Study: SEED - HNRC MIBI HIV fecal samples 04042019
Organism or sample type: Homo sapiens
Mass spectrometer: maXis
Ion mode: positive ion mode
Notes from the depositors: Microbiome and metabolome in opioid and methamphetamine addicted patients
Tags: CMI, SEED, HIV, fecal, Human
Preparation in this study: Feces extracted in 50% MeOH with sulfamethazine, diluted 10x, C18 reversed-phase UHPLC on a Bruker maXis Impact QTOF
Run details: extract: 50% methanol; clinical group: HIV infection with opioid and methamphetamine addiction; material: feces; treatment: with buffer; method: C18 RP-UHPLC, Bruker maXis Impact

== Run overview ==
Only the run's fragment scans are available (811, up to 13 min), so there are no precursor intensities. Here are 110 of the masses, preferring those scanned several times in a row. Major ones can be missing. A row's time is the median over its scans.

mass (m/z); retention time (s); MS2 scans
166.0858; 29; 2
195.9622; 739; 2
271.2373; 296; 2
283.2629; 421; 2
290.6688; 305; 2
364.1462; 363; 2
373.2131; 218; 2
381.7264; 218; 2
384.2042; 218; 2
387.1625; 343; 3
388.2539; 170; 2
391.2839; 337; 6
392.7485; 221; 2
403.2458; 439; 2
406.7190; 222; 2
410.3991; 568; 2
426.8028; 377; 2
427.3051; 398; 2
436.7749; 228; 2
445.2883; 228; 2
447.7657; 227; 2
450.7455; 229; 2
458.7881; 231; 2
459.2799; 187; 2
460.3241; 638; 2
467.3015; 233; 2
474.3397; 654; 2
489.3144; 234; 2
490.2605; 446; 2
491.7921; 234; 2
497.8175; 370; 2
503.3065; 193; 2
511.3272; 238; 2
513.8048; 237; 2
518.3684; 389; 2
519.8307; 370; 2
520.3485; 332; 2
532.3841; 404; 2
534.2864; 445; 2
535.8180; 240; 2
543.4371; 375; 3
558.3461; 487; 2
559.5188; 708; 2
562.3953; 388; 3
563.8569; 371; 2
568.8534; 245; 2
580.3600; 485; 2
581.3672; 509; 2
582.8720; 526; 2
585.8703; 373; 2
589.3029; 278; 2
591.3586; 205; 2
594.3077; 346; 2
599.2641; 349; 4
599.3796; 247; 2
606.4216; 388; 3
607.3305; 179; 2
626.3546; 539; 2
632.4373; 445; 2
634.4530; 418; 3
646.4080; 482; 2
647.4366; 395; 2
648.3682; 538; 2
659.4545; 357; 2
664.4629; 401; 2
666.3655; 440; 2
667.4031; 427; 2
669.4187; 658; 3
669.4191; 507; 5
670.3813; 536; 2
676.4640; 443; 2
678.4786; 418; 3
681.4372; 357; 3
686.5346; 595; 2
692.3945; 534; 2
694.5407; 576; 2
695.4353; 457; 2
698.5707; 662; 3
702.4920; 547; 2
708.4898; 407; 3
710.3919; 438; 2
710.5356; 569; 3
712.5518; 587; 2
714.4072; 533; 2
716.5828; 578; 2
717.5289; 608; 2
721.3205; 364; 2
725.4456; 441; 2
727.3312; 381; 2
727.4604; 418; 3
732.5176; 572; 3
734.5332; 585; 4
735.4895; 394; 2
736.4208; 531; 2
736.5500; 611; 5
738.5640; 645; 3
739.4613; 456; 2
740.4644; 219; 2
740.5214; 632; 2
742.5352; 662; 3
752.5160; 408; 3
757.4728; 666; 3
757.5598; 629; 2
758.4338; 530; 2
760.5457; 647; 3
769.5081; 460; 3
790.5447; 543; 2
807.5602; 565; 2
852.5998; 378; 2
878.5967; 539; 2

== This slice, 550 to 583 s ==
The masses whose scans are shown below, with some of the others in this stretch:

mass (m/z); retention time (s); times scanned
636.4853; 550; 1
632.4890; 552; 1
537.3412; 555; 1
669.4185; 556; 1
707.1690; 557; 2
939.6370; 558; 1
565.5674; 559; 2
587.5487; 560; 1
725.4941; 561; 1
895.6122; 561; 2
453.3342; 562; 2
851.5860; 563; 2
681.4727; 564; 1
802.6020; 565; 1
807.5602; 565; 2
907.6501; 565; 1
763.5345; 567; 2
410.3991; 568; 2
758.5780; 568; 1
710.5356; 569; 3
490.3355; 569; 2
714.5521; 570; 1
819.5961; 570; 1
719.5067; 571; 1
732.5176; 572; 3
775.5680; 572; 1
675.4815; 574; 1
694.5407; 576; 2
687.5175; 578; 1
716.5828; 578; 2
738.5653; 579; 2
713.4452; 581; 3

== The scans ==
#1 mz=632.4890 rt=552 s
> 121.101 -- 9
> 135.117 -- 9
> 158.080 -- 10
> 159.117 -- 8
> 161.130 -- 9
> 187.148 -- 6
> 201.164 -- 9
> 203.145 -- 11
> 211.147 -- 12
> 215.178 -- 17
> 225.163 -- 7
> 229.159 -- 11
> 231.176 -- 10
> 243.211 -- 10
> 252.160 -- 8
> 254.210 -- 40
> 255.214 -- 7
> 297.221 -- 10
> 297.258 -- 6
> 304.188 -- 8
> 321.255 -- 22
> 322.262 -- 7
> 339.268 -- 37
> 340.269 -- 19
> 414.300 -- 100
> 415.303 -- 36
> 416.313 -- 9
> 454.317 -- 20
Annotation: [M+H]+ of C38H65NO6; a weak lead is CCCCCCCCCCCC(=O)OC1CCC2(C)C(CCC3C2CC(O)C2(C)C(C(C)CCC(=O)NCC(=O)O)CCC32)C1 or something close to it. Confidence 0.51. Class: Steroids and steroid derivatives.
Chance of each structure for C38H65NO6 [M+H]+:
  CCCCCCCCCCCC(=O)OC1CCC2(C)C(CCC3C2CC(O)C2(C)C(C(C)CCC(=O)NCC(=O)O)CCC32)C1, p=36%
  CCCCCCCCCCCC(=O)OC1CCC2(C)C(C1)CC(O)C1C2CCC2(C)C(C(C)CCC(=O)NCC(=O)O)CCC12 (in silico), p=6%
  something else, p=58%
Fragment ions:
  454.317 = C25H44NO6+
  416.313 = C26H42NO3+
  414.300 = C26H40NO3+
  339.268 = C24H35O+
  321.255 = C24H33+
  297.258 = C22H33+
  297.221 = C21H29O+
  254.210 = C15H28NO2+
  252.160 = C14H22NO3+
  243.211 = C18H27+
  229.159 = C16H21O+
  225.163 = C17H21+
  215.178 = C16H23+
  211.147 = C16H19+
  201.164 = C15H21+
  187.148 = C14H19+
  159.117 = C12H15+
  158.080 = C7H12NO3+
  135.117 = C10H15+
  121.101 = C9H13+

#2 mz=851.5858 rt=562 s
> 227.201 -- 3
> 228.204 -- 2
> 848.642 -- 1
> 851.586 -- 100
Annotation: [M+Na]+ of C46H84O12; a weak lead is CCCCCCCCCCCC(=O)OCCOCCOCCOCCOCCOCCOCCOCCOCCOCCOc1ccc(CCCCCCCC)cc1 or something close to it. This ion alone may not settle the call. Confidence 0.66.
Fragment ions:
  851.586 = C46H84NaO12+ precursor
  227.201 = C14H27O2+

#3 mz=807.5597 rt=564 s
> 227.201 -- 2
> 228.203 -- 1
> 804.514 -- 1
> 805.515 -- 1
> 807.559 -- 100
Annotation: Ion formula C44H80NaO11+; adduct and structure open. This ion alone may not settle the call.

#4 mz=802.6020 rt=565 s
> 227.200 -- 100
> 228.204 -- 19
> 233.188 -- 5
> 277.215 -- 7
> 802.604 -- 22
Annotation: [M+NH4]+ of C44H80O11; probably CCCCCCCCCCCC(=O)OCCOCCOCCOCCOCCOCCOCCOCCOCCOc1ccc(CCCCCCCC)cc1 or a near isomer. Confidence 0.75.
Fragment ions:
  802.604 = C44H84NO11+ precursor
  277.215 = C18H29O2+
  233.188 = C16H25O+
  227.200 = C14H27O2+

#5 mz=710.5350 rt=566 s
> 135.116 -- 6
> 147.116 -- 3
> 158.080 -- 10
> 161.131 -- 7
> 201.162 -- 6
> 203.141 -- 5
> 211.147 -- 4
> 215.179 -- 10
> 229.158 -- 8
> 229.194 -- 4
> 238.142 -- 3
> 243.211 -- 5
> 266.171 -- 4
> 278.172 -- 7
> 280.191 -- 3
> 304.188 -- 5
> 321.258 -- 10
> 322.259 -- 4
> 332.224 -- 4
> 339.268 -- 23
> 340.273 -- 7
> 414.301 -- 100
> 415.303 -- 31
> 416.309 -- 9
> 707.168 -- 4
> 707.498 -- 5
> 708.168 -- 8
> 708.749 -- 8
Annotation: C44H72NO6+; most likely C44H71NO6 as [M+H]+. No structure assigned. A better scan would help confirm this. Confidence 0.90.
Chance of each structure for C44H71NO6 [M+H]+:
  CCCCCC=CCC=CCCCCCCCC(=O)OC1CCC2(C)C(CCC3C2CC(=O)C2(C)C(C(C)CCC(=O)NCC(=O)O)CCC32)C1 (in silico), p=17%
  something else, p=83%
Fragment ions:
  414.301 = C26H40NO3+
  339.268 = C24H35O+
  321.258 = C24H33+
  304.188 = C18H26NO3+
  243.211 = C18H27+
  229.194 = C17H25+
  229.158 = C16H21O+
  215.179 = C16H23+
  201.162 = C15H21+
  161.131 = C12H17+
  135.116 = C10H15+

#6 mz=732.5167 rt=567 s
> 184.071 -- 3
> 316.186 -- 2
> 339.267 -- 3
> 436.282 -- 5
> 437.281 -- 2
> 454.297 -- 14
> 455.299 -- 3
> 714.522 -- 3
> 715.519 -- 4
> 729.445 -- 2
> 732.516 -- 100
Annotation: Elutes with scan 5, and the two masses fit one molecule, C44H71NO6, as [M+H]+ there and [M+Na]+ here. From this scan alone: Tentative composition C39H75NO9P+.

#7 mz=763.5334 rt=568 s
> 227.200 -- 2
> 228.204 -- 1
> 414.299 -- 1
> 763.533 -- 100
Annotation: [M+Na]+ of C42H76O10; probably CCCCCCCCCCCC(=O)OCCOCCOCCOCCOCCOCCOCCOCCOc1ccc(CCCCCCCC)cc1 or a near isomer. This ion alone may not settle the call. Confidence 0.72.
Fragment ions:
  763.533 = C42H76NaO10+ precursor
  227.200 = C14H27O2+

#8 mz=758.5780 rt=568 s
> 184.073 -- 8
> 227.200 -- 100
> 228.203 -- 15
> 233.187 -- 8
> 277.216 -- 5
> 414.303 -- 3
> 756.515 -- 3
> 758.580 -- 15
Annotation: Elutes with scan 7, and together they fit one molecule, C42H76O10, as [M+Na]+ there and [M+NH4]+ here. [M+NH4]+ of C42H76O10; probably CCCCCCCCCCCC(=O)OCCOCCOCCOCCOCCOCCOCCOCCOc1ccc(CCCCCCCC)cc1 or a near isomer. Confidence 0.75.
Fragment ions:
  758.580 = C42H80NO10+ precursor
  277.216 = C18H29O2+
  227.200 = C14H27O2+

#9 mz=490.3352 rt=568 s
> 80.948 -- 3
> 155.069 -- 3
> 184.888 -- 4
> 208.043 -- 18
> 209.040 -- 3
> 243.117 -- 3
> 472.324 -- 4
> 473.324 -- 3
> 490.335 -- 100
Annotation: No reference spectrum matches. Formula candidates: C23H49NNaO8+, score 0.58; C29H48NO3S+, score 0.41. The first would be C23H49NO8 as [M+Na]+. Under C23H49NNaO8+: fragments: 472.324 C23H47NNaO7+, 208.043 C4H11NNaO7+, 155.069 C8H11O3+. Neutral losses: H2O to 472.324.

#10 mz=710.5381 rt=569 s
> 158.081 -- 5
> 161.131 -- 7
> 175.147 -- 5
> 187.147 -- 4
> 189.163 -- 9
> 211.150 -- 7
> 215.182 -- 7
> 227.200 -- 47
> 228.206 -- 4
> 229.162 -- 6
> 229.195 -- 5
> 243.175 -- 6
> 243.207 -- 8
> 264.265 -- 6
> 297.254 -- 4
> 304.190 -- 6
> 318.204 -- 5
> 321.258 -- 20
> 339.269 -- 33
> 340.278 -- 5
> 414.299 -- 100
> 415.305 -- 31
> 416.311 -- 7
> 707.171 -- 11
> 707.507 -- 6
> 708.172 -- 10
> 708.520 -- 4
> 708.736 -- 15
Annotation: [M+H]+ of C44H71NO6; a weak lead is CCC=CCC=CCC=CCCCCCCCC(=O)OC1CCC2(C)C(CCC3C2CC(O)C2(C)C(C(C)CCC(=O)NCC(=O)O)CCC32)C1 or something close to it. Confidence 0.57.
Fragment ions:
  414.299 = C26H40NO3+
  339.269 = C24H35O+
  321.258 = C24H33+
  318.204 = C19H28NO3+
  304.190 = C18H26NO3+
  243.175 = C17H23O+
  229.195 = C17H25+
  227.200 = C14H27O2+
  189.163 = C14H21+
  187.147 = C14H19+
  175.147 = C13H19+
  158.081 = C7H12NO3+

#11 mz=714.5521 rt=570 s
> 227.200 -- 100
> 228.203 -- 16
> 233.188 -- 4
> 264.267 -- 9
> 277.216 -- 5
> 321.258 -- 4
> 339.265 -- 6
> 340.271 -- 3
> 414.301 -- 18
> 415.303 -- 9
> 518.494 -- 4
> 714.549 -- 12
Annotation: [M+NH4]+ of C40H72O9; a weak lead is CCCCCCCCCCCC(=O)OCCOCCOCCOCCOCCOCCOCCOc1ccc(CCCCCCCC)cc1 or something close to it. Confidence 0.69. Class: Benzene and substituted derivatives.
Fragment ions:
  714.549 = C40H76NO9+ precursor
  415.303 = C23H43O6+
  339.265 = C24H35O+
  321.258 = C24H33+
  277.216 = C18H29O2+
  264.267 = C18H34N+
  233.188 = C16H25O+
  227.200 = C14H27O2+

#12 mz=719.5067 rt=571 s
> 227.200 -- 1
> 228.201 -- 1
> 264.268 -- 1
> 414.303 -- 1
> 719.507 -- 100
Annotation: Elutes with scan 11, and the two masses fit one molecule, C40H72O9, as [M+NH4]+ there and [M+Na]+ here. The ion is then C40H72NaO9+.

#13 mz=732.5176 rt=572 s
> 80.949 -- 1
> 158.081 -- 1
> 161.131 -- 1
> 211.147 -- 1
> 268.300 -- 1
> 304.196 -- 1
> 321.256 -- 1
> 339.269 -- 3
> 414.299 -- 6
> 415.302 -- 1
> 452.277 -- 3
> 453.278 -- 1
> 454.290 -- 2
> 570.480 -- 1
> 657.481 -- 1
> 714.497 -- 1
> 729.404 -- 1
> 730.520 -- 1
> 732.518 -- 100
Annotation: Elutes with scan 10, and together they fit one molecule, C44H71NO6, as [M+H]+ there and [M+Na]+ here. So this ion is probably C44H71NNaO6+.
Fragment ions:
  732.518 = C44H71NNaO6+ precursor
  657.481 = C42H66NaO4+ (C2H5NO2 lost)
  454.290 = C26H41NNaO4+
  339.269 = C24H35O+
  268.300 = C18H38N+
  211.147 = C16H19+
  158.081 = C7H12NO3+

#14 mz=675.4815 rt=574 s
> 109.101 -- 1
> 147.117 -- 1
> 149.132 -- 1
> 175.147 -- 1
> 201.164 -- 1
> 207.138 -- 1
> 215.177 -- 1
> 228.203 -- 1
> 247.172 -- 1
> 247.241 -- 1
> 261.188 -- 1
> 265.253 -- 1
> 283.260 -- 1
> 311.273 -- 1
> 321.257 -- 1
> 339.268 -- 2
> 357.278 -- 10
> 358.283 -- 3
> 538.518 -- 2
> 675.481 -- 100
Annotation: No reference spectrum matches. Formula: undetermined. By mass alone: 149.132 C11H17+, 147.117 C11H15+, 109.101 C8H13+.

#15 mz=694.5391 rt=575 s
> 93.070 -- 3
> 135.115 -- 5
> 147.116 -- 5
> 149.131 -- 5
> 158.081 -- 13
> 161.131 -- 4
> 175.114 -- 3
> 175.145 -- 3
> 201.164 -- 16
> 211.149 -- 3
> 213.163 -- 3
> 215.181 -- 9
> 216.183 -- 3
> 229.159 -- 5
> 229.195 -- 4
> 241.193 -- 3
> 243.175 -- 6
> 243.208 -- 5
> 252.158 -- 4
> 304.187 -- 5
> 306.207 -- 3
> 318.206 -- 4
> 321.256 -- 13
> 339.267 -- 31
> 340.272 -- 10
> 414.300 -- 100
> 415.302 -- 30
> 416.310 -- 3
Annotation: [M+H-H2O]+ of C44H73NO6; a weak lead is CCCCCC=CCC=CCCCCCCCC(=O)OC1CCC2(C)C(CCC3C2CC(O)C2(C)C(C(C)CCC(=O)NCC(=O)O)CCC32)C1 or something close to it. Confidence 0.57.
Fragment ions:
  414.300 = C26H40NO3+
  339.267 = C24H35O+
  321.256 = C24H33+
  252.158 = C14H22NO3+
  243.175 = C17H23O+
  229.195 = C17H25+
  229.159 = C16H21O+
  201.164 = C15H21+
  161.131 = C12H17+
  158.081 = C7H12NO3+
  147.116 = C11H15+

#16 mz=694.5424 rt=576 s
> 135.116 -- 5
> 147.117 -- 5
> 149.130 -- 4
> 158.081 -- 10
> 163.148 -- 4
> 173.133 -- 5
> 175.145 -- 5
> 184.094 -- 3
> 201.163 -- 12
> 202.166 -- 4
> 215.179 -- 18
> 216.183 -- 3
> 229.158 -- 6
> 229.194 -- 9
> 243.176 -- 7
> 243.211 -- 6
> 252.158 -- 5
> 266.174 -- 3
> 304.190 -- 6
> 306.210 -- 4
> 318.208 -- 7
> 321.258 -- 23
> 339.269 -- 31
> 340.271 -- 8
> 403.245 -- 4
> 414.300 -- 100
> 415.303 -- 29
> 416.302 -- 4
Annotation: [M+H-H2O]+ of C44H73NO6; a weak lead is CCCCCC=CCC=CCCCCCCCC(=O)OC1CCC2(C)C(CCC3C2CC(O)C2(C)C(C(C)CCC(=O)NCC(=O)O)CCC32)C1 or something close to it. Confidence 0.57.
Fragment ions:
  414.300 = C26H40NO3+
  403.245 = C24H35O5+
  339.269 = C24H35O+
  321.258 = C24H33+
  304.190 = C18H26NO3+
  252.158 = C14H22NO3+
  243.211 = C18H27+
  229.194 = C17H25+
  229.158 = C16H21O+
  215.179 = C16H23+
  201.163 = C15H21+
  163.148 = C12H19+
  158.081 = C7H12NO3+
  147.117 = C11H15+
  135.116 = C10H15+

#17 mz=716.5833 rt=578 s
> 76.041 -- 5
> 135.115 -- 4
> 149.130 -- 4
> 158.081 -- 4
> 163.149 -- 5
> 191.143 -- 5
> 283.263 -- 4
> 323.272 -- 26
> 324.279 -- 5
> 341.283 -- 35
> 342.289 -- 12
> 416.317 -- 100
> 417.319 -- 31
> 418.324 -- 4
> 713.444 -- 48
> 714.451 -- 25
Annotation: Tentative composition C44H78NO6+. Confidence 0.64.
Chance of each structure for C44H77NO6 [M+H]+:
  CCCCCCC(O)CCCCCCCCCCC(=O)OC1CCC2(C)C(CCC3C2CCC2(C)C(C(C)CCC(=O)NCC(=O)O)CCC32)C1 (in silico), p=18%
  something else, p=82%
Fragment ions:
  416.317 = C26H42NO3+
  341.283 = C24H37O+
  323.272 = C24H35+
  191.143 = C13H19O+
  158.081 = C7H12NO3+

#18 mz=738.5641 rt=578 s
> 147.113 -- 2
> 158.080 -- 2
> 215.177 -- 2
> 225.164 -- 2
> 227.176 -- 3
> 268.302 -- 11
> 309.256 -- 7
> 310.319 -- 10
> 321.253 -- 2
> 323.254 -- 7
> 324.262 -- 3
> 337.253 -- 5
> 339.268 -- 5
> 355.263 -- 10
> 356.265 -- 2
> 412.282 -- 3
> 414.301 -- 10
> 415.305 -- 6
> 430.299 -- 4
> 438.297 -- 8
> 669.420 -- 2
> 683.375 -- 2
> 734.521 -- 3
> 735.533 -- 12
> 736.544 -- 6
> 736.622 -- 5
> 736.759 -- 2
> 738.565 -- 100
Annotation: C44H77NNaO6+; most likely C44H77NO6 as [M+Na]+. No structure assigned. This ion alone may not settle the call. Confidence 0.78.
Fragment ions:
  738.565 = C44H77NNaO6+ precursor
  438.297 = C26H41NNaO3+
  415.305 = C23H43O6+
  414.301 = C26H40NO3+
  355.263 = C24H35O2+
  339.268 = C24H35O+
  337.253 = C24H33O+
  323.254 = C18H36NaO3+
  225.164 = C17H21+
  158.080 = C7H12NO3+

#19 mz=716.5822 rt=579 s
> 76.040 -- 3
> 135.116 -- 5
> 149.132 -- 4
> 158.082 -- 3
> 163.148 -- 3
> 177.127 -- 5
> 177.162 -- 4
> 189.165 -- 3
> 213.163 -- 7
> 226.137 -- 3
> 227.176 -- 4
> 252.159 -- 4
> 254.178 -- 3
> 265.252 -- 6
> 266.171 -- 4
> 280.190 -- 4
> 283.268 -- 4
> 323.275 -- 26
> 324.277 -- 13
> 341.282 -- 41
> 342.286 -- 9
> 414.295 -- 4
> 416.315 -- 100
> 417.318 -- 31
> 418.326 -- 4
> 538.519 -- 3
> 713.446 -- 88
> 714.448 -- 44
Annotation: Elutes with scan 18, and together they fit one molecule, C44H77NO6, as [M+Na]+ there and [M+H]+ here. The ion is then C44H78NO6+.

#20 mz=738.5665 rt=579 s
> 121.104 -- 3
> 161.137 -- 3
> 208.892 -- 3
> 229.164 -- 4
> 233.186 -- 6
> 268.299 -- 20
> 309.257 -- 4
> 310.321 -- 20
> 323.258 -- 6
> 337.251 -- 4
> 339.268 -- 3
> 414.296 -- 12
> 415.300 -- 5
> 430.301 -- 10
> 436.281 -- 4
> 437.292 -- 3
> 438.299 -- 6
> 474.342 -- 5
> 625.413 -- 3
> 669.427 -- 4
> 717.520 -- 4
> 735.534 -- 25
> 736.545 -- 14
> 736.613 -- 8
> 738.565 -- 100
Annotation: C44H77NNaO6+; most likely C44H77NO6 as [M+Na]+. No structure assigned. This ion alone may not settle the call. Confidence 0.71.
Fragment ions:
  738.565 = C44H77NNaO6+ precursor
  438.299 = C26H41NNaO3+
  437.292 = C26H40NNaO3+•
  436.281 = C26H39NNaO3+
  430.301 = C25H43NaO4+•
  414.296 = C24H41NNaO3+
  339.268 = C24H35O+
  323.258 = C20H35O3+
  309.257 = C23H33+
  268.299 = C18H38N+
  233.186 = C14H26NaO+

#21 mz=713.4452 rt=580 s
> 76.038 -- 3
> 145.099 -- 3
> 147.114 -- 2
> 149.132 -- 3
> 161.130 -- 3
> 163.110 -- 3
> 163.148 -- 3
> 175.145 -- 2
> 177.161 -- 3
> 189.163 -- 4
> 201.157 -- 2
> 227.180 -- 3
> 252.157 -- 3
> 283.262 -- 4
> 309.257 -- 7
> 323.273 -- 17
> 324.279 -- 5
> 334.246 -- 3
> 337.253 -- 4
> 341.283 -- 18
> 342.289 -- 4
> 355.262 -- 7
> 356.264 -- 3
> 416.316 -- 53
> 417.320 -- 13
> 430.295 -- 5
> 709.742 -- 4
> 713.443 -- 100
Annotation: Tentative composition C36H66NaO12+. This ion alone may not settle the call.

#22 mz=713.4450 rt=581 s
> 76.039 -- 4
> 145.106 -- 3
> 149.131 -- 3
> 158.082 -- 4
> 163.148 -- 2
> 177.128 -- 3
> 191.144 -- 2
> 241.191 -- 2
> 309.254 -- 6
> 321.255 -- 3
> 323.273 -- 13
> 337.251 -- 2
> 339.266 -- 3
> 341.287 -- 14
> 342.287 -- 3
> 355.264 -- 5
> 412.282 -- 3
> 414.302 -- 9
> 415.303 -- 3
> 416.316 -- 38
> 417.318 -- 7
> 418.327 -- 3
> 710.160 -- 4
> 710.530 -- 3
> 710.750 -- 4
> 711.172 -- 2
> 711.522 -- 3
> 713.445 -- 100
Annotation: Tentative composition C36H66NaO12+. This ion alone may not settle the call.

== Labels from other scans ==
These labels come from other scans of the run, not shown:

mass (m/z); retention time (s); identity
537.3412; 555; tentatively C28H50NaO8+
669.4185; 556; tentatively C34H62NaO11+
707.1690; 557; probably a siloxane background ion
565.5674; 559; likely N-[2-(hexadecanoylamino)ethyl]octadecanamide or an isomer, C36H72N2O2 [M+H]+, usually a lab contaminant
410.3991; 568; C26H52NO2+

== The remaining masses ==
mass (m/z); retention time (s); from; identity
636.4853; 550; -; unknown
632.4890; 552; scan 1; tentatively CCCCCCCCCCCC(=O)OC1CCC2(C)C(CCC3C2CC(O)C2(C)C(C(C)CCC(=O)NCC(=O)O)CCC32)C1 or an isomer, C38H65NO6 [M+H]+
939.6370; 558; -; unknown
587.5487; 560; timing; probably [M+Na]+ of the molecule that gives 565.5674 (likely N-[2-(hexadecanoylamino)ethyl]octadecanamide or an isomer), usually a lab contaminant
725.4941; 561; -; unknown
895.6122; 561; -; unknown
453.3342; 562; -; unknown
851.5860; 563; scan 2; tentatively CCCCCCCCCCCC(=O)OCCOCCOCCOCCOCCOCCOCCOCCOCCOCCOc1ccc(CCCCCCCC)cc1 or an isomer, C46H84O12 [M+Na]+, usually a lab contaminant
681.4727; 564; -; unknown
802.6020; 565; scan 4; likely CCCCCCCCCCCC(=O)OCCOCCOCCOCCOCCOCCOCCOCCOCCOc1ccc(CCCCCCCC)cc1 or an isomer, C44H80O11 [M+NH4]+, usually a lab contaminant
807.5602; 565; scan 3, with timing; probably [M+Na]+ of the molecule that gives 802.6020 (C44H80O11), usually a lab contaminant
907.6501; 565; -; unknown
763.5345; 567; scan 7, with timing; probably [M+Na]+ of the molecule that gives 758.5780 (C42H76O10), usually a lab contaminant
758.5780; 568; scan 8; likely CCCCCCCCCCCC(=O)OCCOCCOCCOCCOCCOCCOCCOCCOc1ccc(CCCCCCCC)cc1 or an isomer, C42H76O10 [M+NH4]+, usually a lab contaminant
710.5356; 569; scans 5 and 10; tentatively CCC=CCC=CCC=CCCCCCCCC(=O)OC1CCC2(C)C(CCC3C2CC(O)C2(C)C(C(C)CCC(=O)NCC(=O)O)CCC32)C1 or an isomer, C44H71NO6 [M+H]+
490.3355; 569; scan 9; unknown
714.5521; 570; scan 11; tentatively CCCCCCCCCCCC(=O)OCCOCCOCCOCCOCCOCCOCCOc1ccc(CCCCCCCC)cc1 or an isomer, C40H72O9 [M+NH4]+, usually a lab contaminant
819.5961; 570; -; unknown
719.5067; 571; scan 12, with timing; probably [M+Na]+ of the molecule that gives 714.5521 (C40H72O9), usually a lab contaminant
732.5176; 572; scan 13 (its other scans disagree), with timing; probably [M+Na]+ of the molecule that gives 710.5356 (C44H71NO6)
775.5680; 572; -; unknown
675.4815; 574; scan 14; unknown
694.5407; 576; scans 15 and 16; tentatively CCCCCC=CCC=CCCCCCCCC(=O)OC1CCC2(C)C(CCC3C2CC(O)C2(C)C(C(C)CCC(=O)NCC(=O)O)CCC32)C1 or an isomer, C44H73NO6 [M+H-H2O]+
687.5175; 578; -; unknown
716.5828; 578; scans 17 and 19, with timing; probably [M+H]+ of the molecule that gives 738.5653 (C44H77NO6)
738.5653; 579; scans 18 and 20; probably C44H77NO6 [M+Na]+
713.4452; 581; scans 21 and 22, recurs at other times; tentatively C36H66NaO12+ (perhaps background, or a peak's tail)

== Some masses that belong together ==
- At 559 s, 2 masses probably come from one molecule, likely N-[2-(hexadecanoylamino)ethyl]octadecanamide or an isomer (C36H72N2O2), usually a lab contaminant: 565.5674 [M+H]+ and 587.5487 [M+Na]+.
- At 565 s, 2 masses probably come from one molecule, likely CCCCCCCCCCCC(=O)OCCOCCOCCOCCOCCOCCOCCOCCOCCOc1ccc(CCCCCCCC)cc1 or an isomer (C44H80O11), usually a lab contaminant: 802.6020 [M+NH4]+ and 807.5602 [M+Na]+.
- At 568 s, 2 masses probably come from one molecule, likely CCCCCCCCCCCC(=O)OCCOCCOCCOCCOCCOCCOCCOCCOc1ccc(CCCCCCCC)cc1 or an isomer (C42H76O10), usually a lab contaminant: 758.5780 [M+NH4]+ and 763.5345 [M+Na]+.
- At 569 s, 2 masses probably come from one molecule, tentatively CCC=CCC=CCC=CCCCCCCCC(=O)OC1CCC2(C)C(CCC3C2CC(O)C2(C)C(C(C)CCC(=O)NCC(=O)O)CCC32)C1 or an isomer (C44H71NO6): 710.5356 [M+H]+ and 732.5176 [M+Na]+.
- At 570 s, 2 masses probably come from one molecule, tentatively CCCCCCCCCCCC(=O)OCCOCCOCCOCCOCCOCCOCCOc1ccc(CCCCCCCC)cc1 or an isomer (C40H72O9), usually a lab contaminant: 714.5521 [M+NH4]+ and 719.5067 [M+Na]+.
- At 579 s, 2 masses probably come from one molecule, C44H77NO6: 738.5653 [M+Na]+ and 716.5828 [M+H]+.